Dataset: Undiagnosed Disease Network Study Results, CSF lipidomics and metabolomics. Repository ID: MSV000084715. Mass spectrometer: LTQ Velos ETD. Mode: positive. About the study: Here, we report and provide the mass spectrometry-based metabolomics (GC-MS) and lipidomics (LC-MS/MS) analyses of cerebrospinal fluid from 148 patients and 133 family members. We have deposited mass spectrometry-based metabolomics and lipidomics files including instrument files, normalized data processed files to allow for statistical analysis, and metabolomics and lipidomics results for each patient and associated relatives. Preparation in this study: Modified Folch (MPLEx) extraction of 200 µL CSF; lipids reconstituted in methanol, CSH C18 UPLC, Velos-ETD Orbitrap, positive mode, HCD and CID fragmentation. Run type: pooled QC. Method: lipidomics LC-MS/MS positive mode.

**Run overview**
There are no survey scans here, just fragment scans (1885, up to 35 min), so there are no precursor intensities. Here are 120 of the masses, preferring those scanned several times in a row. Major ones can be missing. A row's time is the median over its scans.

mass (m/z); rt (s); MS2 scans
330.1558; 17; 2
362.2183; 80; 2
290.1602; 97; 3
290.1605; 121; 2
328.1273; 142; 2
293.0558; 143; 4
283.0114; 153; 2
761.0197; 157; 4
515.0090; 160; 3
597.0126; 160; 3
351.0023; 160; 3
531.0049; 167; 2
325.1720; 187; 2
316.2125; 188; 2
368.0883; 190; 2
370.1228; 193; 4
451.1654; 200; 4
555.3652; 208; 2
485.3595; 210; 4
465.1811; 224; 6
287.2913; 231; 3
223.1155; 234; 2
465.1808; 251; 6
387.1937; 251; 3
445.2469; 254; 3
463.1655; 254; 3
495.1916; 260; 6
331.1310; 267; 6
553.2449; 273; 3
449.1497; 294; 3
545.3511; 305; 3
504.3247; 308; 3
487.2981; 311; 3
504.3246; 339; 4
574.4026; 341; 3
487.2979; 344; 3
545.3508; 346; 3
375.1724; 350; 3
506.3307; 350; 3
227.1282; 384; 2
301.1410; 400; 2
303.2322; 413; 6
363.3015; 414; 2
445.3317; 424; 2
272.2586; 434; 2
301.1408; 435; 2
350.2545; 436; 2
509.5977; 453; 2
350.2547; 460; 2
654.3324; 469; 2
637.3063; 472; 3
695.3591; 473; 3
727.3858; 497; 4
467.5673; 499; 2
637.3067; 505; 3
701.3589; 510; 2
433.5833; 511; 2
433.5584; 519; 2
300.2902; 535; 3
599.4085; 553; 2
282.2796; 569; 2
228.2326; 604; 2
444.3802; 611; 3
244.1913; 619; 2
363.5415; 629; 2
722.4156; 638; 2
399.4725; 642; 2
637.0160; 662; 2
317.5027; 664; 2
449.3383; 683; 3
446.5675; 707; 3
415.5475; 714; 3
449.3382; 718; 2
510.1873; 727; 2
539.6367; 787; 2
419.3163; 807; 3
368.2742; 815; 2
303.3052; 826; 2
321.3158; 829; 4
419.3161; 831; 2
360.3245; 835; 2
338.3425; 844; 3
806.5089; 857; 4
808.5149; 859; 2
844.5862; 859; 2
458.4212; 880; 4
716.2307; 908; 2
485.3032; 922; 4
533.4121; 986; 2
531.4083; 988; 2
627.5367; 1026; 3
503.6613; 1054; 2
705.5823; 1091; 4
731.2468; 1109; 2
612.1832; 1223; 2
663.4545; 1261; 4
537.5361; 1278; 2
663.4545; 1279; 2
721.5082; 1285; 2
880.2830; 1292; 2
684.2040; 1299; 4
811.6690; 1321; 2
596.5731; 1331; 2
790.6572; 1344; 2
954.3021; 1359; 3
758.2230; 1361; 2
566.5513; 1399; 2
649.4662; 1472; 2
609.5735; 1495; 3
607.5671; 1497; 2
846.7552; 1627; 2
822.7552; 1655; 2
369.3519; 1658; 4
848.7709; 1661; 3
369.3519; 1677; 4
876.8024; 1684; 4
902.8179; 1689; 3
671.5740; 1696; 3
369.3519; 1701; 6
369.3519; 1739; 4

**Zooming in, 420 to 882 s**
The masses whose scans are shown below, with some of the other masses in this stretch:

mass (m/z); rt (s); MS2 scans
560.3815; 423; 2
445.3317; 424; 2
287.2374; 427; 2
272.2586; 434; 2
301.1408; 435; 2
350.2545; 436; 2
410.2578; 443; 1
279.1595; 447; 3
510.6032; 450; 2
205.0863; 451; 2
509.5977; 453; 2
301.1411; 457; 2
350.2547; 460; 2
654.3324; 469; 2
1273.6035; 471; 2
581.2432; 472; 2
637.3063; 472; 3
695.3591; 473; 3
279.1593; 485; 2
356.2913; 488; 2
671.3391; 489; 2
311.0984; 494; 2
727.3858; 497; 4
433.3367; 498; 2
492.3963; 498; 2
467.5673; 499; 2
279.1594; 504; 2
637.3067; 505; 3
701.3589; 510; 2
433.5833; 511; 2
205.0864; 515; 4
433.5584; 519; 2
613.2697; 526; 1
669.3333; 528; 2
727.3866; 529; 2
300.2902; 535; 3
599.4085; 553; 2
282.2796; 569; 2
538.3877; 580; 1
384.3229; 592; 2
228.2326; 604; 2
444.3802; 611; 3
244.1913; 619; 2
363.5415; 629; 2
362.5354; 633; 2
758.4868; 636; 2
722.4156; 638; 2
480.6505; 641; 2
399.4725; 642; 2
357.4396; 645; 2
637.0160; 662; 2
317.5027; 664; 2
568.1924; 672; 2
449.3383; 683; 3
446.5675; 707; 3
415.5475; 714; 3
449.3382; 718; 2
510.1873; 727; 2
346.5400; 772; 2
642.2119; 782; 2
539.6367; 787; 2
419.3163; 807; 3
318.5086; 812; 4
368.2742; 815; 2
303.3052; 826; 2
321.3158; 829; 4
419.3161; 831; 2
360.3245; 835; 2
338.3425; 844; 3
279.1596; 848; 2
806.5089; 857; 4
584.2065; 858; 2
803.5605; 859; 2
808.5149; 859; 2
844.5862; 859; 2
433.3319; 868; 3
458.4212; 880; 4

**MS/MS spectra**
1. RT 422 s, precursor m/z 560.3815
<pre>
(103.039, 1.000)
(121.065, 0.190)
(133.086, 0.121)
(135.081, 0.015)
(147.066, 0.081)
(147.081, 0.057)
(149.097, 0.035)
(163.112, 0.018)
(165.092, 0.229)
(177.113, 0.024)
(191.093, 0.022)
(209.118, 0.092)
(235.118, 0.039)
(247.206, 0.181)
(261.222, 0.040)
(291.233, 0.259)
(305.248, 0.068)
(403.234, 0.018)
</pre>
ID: Tentatively CCCCCCCCCc1ccc(OCCOCCOCCOCCOCCOCCOCC(=O)O)cc1 or a related isomer (C29H50O9, [M+NH4]+). (p = 0.50).
Peaks:
  m/z 305.248 C20H33O2+
  m/z 291.233 C19H31O2+
  m/z 261.222 C18H29O+
  m/z 247.206 C17H27O+
  m/z 209.118 C12H17O3+
  m/z 165.092 C10H13O2+
  m/z 147.081 C10H11O+
  m/z 147.066 C6H11O4+
  m/z 133.086 C6H13O3+
  m/z 121.065 C8H9O+
  m/z 103.039 C4H7O3+
Structure candidates for C29H50O9 [M+NH4]+, most likely first:
  CCCCCCCCCc1ccc(OCCOCCOCCOCCOCCOCCOCC(=O)O)cc1, p=0.20
  CCC(C)CCC(CC)c1ccc(OCCOCCOCCOCCOCCOCCOCC(=O)O)cc1, p=0.06
  something else, p=0.74

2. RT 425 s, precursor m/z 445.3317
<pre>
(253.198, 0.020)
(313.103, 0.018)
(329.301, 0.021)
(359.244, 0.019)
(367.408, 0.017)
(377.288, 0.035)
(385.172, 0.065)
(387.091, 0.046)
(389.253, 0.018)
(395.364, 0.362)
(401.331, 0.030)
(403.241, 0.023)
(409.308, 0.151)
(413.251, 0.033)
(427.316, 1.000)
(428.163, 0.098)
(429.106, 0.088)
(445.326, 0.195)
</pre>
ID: Tentative composition C28H45O4+.

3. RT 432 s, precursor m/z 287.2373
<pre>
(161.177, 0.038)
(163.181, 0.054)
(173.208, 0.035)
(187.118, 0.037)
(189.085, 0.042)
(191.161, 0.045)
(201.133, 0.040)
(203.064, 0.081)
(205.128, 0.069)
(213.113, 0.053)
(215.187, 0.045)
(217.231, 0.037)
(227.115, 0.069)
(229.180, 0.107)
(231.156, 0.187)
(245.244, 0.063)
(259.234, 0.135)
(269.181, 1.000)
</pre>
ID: Ion formula C20H31O+; adduct and structure open. This scan alone may not settle the call. Much of the strong signal is not assigned to this ion.

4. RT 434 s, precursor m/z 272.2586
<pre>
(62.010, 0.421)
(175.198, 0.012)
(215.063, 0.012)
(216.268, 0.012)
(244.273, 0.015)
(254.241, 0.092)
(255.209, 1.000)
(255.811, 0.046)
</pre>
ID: Tentative composition C16H34NO2+. Much of the strong signal is not assigned to this ion.

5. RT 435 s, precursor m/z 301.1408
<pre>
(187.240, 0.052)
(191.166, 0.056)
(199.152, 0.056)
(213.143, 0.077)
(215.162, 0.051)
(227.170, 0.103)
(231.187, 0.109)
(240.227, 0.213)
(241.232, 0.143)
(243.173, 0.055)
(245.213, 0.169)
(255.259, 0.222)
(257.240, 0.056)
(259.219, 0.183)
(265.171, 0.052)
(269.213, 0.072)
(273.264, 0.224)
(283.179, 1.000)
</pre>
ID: Tentative composition C16H22NaO4+. Another ion of the same compound would help confirm this.

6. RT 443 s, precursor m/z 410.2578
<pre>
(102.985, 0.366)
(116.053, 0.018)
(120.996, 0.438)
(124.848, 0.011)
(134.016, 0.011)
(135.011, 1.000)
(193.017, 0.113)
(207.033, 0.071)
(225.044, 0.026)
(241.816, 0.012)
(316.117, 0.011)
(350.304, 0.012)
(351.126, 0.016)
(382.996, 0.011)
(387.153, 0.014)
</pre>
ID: Tentative composition C19H40NO6S+. (p = 0.66).
Peaks:
  m/z 207.033 C7H11O5S+
  m/z 193.017 C6H9O5S+
  m/z 135.011 C4H7O3S+
  m/z 120.996 C3H5O3S+
  m/z 102.985 C3H3O2S+
Structure candidates for C19H36O6S [M+NH4]+, most likely first:
  CCCCCCCCCCCCOC(=O)CCS(=O)(=O)CCC(=O)OC (in silico), p=0.15
  something else, p=0.85

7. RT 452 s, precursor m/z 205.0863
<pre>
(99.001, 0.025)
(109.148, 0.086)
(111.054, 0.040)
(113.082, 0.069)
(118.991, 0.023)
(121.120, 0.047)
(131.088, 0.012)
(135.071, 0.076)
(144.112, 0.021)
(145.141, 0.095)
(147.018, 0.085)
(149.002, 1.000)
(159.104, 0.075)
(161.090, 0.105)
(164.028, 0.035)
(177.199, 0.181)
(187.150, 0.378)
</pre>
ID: Tentative composition C12H13O3+. This scan alone may not settle the call. Much of the strong signal is not assigned to this ion.

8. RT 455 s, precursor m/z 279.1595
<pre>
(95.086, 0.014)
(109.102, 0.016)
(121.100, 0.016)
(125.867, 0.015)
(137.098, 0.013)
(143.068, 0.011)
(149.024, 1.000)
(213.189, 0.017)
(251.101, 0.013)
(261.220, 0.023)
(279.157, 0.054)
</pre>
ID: Tentatively Dibutyl phthalate, CCCCOC(=O)c1ccccc1C(=O)OCCCC or a related isomer (C16H22O4, [M+H]+). (p = 0.52). Class: Benzene and substituted derivatives.
Peaks:
  m/z 279.157 C16H23O4+ (precursor)
  m/z 149.024 C8H5O3+

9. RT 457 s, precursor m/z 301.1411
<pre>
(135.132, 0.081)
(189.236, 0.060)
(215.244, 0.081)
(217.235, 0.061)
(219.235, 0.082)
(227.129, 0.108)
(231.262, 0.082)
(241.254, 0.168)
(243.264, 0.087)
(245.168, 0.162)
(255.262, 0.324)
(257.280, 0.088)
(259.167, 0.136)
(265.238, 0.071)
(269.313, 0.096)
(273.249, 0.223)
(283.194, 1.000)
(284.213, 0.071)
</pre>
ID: Ion formula C16H22NaO4+; adduct and structure open. Another ion of the same compound would help confirm this.

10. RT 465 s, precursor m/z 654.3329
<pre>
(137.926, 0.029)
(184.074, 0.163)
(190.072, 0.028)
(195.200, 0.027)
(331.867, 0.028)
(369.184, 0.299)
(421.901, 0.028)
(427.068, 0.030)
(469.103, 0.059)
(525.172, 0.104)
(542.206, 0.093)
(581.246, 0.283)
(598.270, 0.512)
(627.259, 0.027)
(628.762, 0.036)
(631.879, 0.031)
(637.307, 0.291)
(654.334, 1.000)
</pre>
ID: Tentative composition C33H54NO8P2+. This spectrum alone may not be enough to confirm it. (p = 0.68).
Peaks:
  m/z 654.334 C33H54NO8P2+ (precursor)
  m/z 637.307 C33H51O8P2+ (NH3 lost)
  m/z 598.270 C29H46NO8P2+ (C4H8 lost)
  m/z 581.246 C29H43O8P2+ (C4H11N lost)
  m/z 542.206 C25H38NO8P2+
  m/z 369.184 C19H30O5P+
  m/z 190.072 C7H12NO5+
  m/z 184.074 C5H15NO4P+

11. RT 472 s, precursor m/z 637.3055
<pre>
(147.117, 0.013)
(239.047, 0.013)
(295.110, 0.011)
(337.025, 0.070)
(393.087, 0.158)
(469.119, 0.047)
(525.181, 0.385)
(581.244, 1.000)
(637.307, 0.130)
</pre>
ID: Tentative composition C33H51O8P2+. Another ion of the same compound would help confirm this. (p = 0.68).
Peaks:
  m/z 637.307 C33H51O8P2+ (precursor)
  m/z 581.244 C29H43O8P2+ (C4H8 lost)
  m/z 525.181 C25H35O8P2+
  m/z 469.119 C21H27O8P2+
  m/z 393.087 C15H23O8P2+
  m/z 337.025 C11H15O8P2+

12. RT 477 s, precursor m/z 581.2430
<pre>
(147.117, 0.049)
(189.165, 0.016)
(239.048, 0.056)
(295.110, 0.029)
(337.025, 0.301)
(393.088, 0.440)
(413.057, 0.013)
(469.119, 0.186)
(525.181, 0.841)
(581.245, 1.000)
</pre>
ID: Neutral losses: C4H8 to 525.181. Small ions: 147.117 C11H15+. Ranked ion formulas (unconfirmed): C29H43O8P2+, score 0.21.

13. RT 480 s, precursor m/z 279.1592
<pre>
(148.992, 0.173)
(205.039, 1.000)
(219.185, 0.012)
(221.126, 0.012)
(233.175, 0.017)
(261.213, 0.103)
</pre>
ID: Ion formula C16H23O4+; adduct and structure open. This scan alone may not settle the call. Much of the strong signal is not assigned to this ion.

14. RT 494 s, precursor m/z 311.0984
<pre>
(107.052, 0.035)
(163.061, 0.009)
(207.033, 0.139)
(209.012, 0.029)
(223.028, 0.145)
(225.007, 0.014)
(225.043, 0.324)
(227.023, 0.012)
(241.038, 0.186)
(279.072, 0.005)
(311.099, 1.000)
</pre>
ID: Likely siloxane background ion. (p = 0.95)

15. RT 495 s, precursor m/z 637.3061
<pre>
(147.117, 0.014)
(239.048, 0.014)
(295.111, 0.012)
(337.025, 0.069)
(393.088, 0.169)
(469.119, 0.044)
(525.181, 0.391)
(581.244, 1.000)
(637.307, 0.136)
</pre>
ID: Neutral losses: C4H8 to 581.244. Ranked ion formulas (unconfirmed): C27H50NaO15+, score 0.40.

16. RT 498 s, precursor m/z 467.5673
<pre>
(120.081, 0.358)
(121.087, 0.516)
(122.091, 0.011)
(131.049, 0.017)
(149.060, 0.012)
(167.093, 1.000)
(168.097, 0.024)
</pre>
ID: Small ions: 167.093 C7H11N4O+, 120.081 C8H10N+. Possible markers: 120.081 (phenylalanine immonium).

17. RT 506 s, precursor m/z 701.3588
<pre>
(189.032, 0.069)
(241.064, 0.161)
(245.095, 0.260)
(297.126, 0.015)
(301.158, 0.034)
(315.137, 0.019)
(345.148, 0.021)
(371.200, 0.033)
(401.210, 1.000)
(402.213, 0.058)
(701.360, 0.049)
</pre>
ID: Tentative composition C35H59O10P2+. (p = 0.75).
Peaks:
  m/z 701.360 C35H59O10P2+ (precursor)
  m/z 401.210 C20H34O6P+
  m/z 245.095 C11H18O4P+
  m/z 241.064 C11H14O4P+
  m/z 189.032 C7H10O4P+

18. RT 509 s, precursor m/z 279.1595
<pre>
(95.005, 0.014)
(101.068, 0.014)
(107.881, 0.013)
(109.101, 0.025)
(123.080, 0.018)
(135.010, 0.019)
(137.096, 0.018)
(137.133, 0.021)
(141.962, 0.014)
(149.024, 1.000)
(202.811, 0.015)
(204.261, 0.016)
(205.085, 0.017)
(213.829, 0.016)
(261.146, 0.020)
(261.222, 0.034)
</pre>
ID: Tentatively Dibutyl phthalate, CCCCOC(=O)c1ccccc1C(=O)OCCCC or a related isomer (C16H22O4, [M+H]+). (p = 0.51). Class: Benzene and substituted derivatives.
Peaks:
  m/z 149.024 C8H5O3+

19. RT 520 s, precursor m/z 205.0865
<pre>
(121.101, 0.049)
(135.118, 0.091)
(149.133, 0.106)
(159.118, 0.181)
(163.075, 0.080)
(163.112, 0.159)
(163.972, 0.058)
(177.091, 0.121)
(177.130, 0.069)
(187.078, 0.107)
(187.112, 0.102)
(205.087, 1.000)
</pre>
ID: Tentative composition C12H13O3+. This scan alone may not settle the call.

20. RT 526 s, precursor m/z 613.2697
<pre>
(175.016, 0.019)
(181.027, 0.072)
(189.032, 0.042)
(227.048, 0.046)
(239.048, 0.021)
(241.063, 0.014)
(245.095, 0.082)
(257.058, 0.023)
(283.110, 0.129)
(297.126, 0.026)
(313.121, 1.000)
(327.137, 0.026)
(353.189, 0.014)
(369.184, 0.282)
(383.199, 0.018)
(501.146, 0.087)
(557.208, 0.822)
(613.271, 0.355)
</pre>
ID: Neutral losses: C4H8 to 557.208. Ranked ion formulas (unconfirmed): C30H47O9P2+, score 0.26.

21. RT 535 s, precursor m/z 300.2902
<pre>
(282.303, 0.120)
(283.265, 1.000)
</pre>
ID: Ion formula C18H38NO2+; adduct and structure open.

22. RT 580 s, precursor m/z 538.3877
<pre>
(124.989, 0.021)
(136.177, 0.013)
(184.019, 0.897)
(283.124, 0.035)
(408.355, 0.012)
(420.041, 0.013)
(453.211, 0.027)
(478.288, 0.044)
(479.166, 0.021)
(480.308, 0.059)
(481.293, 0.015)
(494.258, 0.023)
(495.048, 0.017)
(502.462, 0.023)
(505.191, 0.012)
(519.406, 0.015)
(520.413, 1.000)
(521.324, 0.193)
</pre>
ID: Ion formula C27H57NO7P+; adduct and structure open. This scan alone may not settle the call. Much of the strong signal is not assigned to this ion.

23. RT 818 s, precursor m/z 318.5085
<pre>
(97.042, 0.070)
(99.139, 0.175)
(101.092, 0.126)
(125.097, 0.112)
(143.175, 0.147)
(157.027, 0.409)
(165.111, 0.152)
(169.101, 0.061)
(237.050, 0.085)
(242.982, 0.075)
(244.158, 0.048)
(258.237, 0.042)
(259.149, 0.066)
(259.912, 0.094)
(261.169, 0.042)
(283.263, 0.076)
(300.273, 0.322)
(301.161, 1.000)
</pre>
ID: Unassigned.

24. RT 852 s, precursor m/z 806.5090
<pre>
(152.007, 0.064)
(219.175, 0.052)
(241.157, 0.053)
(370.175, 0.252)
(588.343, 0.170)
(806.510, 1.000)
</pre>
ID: Tentatively CC(C)Cc1cc(Cn2c(=O)n(Cc3cc(CC(C)C)c(O)c(C(C)(C)C)c3)c(=O)n(Cc3cc(CC(C)C)c(O)c(C(C)(C)C)c3)c2=O)cc(C(C)(C)C)c1O or a related isomer (C48H69N3O6, [M+Na]+). (p = 0.51). Class: Benzene and substituted derivatives.
Peaks:
  m/z 806.510 C48H69N3NaO6+ (precursor)
  m/z 370.175 C18H25N3NaO4+
  m/z 241.157 C15H22NaO+
  m/z 219.175 C15H23O+
  m/z 152.007 C3H3N3NaO3+

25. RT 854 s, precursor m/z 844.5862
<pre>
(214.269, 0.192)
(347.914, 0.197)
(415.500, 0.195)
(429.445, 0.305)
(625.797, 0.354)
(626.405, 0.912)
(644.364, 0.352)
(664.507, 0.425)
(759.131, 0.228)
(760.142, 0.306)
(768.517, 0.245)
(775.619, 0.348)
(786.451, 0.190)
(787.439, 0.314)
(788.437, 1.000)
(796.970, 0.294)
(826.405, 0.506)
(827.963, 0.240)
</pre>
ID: Tentative composition C49H83NO8P+.

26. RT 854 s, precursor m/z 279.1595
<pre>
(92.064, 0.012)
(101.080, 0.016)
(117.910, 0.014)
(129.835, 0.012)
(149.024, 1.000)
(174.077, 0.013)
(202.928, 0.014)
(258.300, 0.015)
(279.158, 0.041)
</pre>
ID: C16H23O4+; most likely C16H22O4 as [M+H]+. No structure assigned. (p = 0.75). Class: Benzene and substituted derivatives.
Peaks:
  m/z 279.158 C16H23O4+ (precursor)
  m/z 149.024 C8H5O3+

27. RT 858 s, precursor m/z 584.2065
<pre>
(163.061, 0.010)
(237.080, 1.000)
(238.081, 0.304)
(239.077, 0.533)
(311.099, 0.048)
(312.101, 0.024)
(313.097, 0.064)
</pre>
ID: Ranked ion formulas (unconfirmed): C29H34N3O8S+, score 0.16.

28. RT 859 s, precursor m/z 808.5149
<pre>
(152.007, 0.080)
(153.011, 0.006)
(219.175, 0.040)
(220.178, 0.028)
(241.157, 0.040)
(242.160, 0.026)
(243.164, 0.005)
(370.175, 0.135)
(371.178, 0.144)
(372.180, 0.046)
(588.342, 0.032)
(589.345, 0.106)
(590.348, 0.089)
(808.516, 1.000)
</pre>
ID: Tentative composition C48H69N3NaO6+. The selected precursor is its M+2 isotope peak. (p = 0.65)

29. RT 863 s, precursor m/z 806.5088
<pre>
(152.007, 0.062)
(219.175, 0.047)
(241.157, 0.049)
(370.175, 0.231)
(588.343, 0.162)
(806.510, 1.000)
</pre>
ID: Tentatively CC(C)Cc1cc(Cn2c(=O)n(Cc3cc(CC(C)C)c(O)c(C(C)(C)C)c3)c(=O)n(Cc3cc(CC(C)C)c(O)c(C(C)(C)C)c3)c2=O)cc(C(C)(C)C)c1O or a related isomer (C48H69N3O6, [M+Na]+). (p = 0.51). Class: Benzene and substituted derivatives.
Peaks:
  m/z 806.510 C48H69N3NaO6+ (precursor)
  m/z 370.175 C18H25N3NaO4+
  m/z 241.157 C15H22NaO+
  m/z 219.175 C15H23O+
  m/z 152.007 C3H3N3NaO3+

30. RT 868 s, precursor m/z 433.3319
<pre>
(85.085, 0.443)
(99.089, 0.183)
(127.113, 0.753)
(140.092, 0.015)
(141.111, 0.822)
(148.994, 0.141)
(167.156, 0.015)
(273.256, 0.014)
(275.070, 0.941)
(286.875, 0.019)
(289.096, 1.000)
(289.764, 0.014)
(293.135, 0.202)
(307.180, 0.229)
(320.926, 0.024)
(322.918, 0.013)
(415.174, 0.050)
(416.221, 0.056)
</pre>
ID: Tentative composition C27H45O4+. Much of the strong signal is not assigned to this ion.

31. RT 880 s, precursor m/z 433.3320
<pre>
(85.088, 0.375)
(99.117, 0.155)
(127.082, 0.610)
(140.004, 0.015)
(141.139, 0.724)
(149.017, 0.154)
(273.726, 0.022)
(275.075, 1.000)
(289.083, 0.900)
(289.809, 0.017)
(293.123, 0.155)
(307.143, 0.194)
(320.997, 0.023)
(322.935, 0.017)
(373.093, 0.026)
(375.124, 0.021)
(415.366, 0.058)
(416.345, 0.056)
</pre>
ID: Tentative composition C27H45O4+. This scan alone may not settle the call. Much of the strong signal is not assigned to this ion.

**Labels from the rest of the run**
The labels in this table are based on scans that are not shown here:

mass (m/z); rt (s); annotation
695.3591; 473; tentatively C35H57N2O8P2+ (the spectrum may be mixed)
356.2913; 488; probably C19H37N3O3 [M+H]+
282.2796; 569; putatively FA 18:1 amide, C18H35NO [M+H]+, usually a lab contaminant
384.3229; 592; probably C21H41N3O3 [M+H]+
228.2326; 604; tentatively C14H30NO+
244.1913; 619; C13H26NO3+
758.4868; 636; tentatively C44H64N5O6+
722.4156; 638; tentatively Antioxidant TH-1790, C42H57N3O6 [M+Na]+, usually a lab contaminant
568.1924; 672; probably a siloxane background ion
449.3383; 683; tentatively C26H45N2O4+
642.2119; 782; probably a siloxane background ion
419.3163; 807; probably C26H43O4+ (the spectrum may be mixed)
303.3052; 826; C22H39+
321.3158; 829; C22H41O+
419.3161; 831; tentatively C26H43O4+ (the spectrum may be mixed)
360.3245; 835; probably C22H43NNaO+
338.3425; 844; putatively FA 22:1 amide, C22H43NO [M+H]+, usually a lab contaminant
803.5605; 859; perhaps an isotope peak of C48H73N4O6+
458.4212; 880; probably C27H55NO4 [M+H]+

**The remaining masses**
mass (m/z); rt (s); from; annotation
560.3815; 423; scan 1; tentatively CCCCCCCCCc1ccc(OCCOCCOCCOCCOCCOCCOCC(=O)O)cc1 or an isomer, C29H50O9 [M+NH4]+, usually a lab contaminant
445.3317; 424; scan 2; tentatively C28H45O4+
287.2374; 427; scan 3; probably C20H31O+ (the spectrum may be mixed)
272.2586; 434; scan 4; tentatively C16H34NO2+ (the spectrum may be mixed)
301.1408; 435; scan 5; tentatively C16H22NaO4+
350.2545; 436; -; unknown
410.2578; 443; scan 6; tentatively C19H40NO6S+
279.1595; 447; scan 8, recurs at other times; tentatively Dibutyl phthalate or an isomer, C16H22O4 [M+H]+, usually a lab contaminant (perhaps background, or a peak's tail)
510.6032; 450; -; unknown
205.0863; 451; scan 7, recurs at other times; tentatively C12H13O3+ (the spectrum may be mixed) (perhaps background, or a peak's tail)
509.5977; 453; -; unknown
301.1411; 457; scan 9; probably C16H22NaO4+
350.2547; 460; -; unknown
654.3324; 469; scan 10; tentatively C33H54NO8P2+
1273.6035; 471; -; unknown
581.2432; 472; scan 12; unknown
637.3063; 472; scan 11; tentatively C33H51O8P2+
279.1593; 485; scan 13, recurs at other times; probably C16H23O4+ (the spectrum may be mixed) (perhaps background, or a peak's tail)
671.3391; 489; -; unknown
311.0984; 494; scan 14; probably a siloxane background ion
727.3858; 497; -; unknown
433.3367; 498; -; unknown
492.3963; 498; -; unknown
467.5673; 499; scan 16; unknown
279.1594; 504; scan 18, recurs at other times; tentatively Dibutyl phthalate or an isomer, C16H22O4 [M+H]+, usually a lab contaminant (perhaps background, or a peak's tail)
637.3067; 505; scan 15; unknown
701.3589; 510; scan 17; tentatively C35H59O10P2+
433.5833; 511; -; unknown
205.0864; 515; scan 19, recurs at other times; tentatively C12H13O3+ (perhaps background, or a peak's tail)
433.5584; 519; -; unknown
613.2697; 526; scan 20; unknown
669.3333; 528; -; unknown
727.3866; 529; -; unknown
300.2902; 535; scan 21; probably C18H38NO2+
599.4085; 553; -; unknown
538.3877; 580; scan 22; probably C27H57NO7P+ (the spectrum may be mixed)
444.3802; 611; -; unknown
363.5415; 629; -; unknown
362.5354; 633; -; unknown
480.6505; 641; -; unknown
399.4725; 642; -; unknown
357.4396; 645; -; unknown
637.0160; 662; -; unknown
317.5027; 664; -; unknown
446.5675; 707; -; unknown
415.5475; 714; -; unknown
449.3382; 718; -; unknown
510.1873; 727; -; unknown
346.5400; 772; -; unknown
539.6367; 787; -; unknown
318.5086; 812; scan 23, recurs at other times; unknown (perhaps background, or a peak's tail)
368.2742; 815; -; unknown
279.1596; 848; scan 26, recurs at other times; probably C16H22O4 [M+H]+ (perhaps background, or a peak's tail)
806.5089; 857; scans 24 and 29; tentatively CC(C)Cc1cc(Cn2c(=O)n(Cc3cc(CC(C)C)c(O)c(C(C)(C)C)c3)c(=O)n(Cc3cc(CC(C)C)c(O)c(C(C)(C)C)c3)c2=O)cc(C(C)(C)C)c1O or an isomer, C48H69N3O6 [M+Na]+, usually a lab contaminant
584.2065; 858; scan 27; unknown
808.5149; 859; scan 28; perhaps an isotope peak of C48H69N3NaO6+
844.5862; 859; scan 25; tentatively C49H83NO8P+
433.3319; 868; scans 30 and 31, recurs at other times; tentatively C27H45O4+ (the spectrum may be mixed) (perhaps background, or a peak's tail)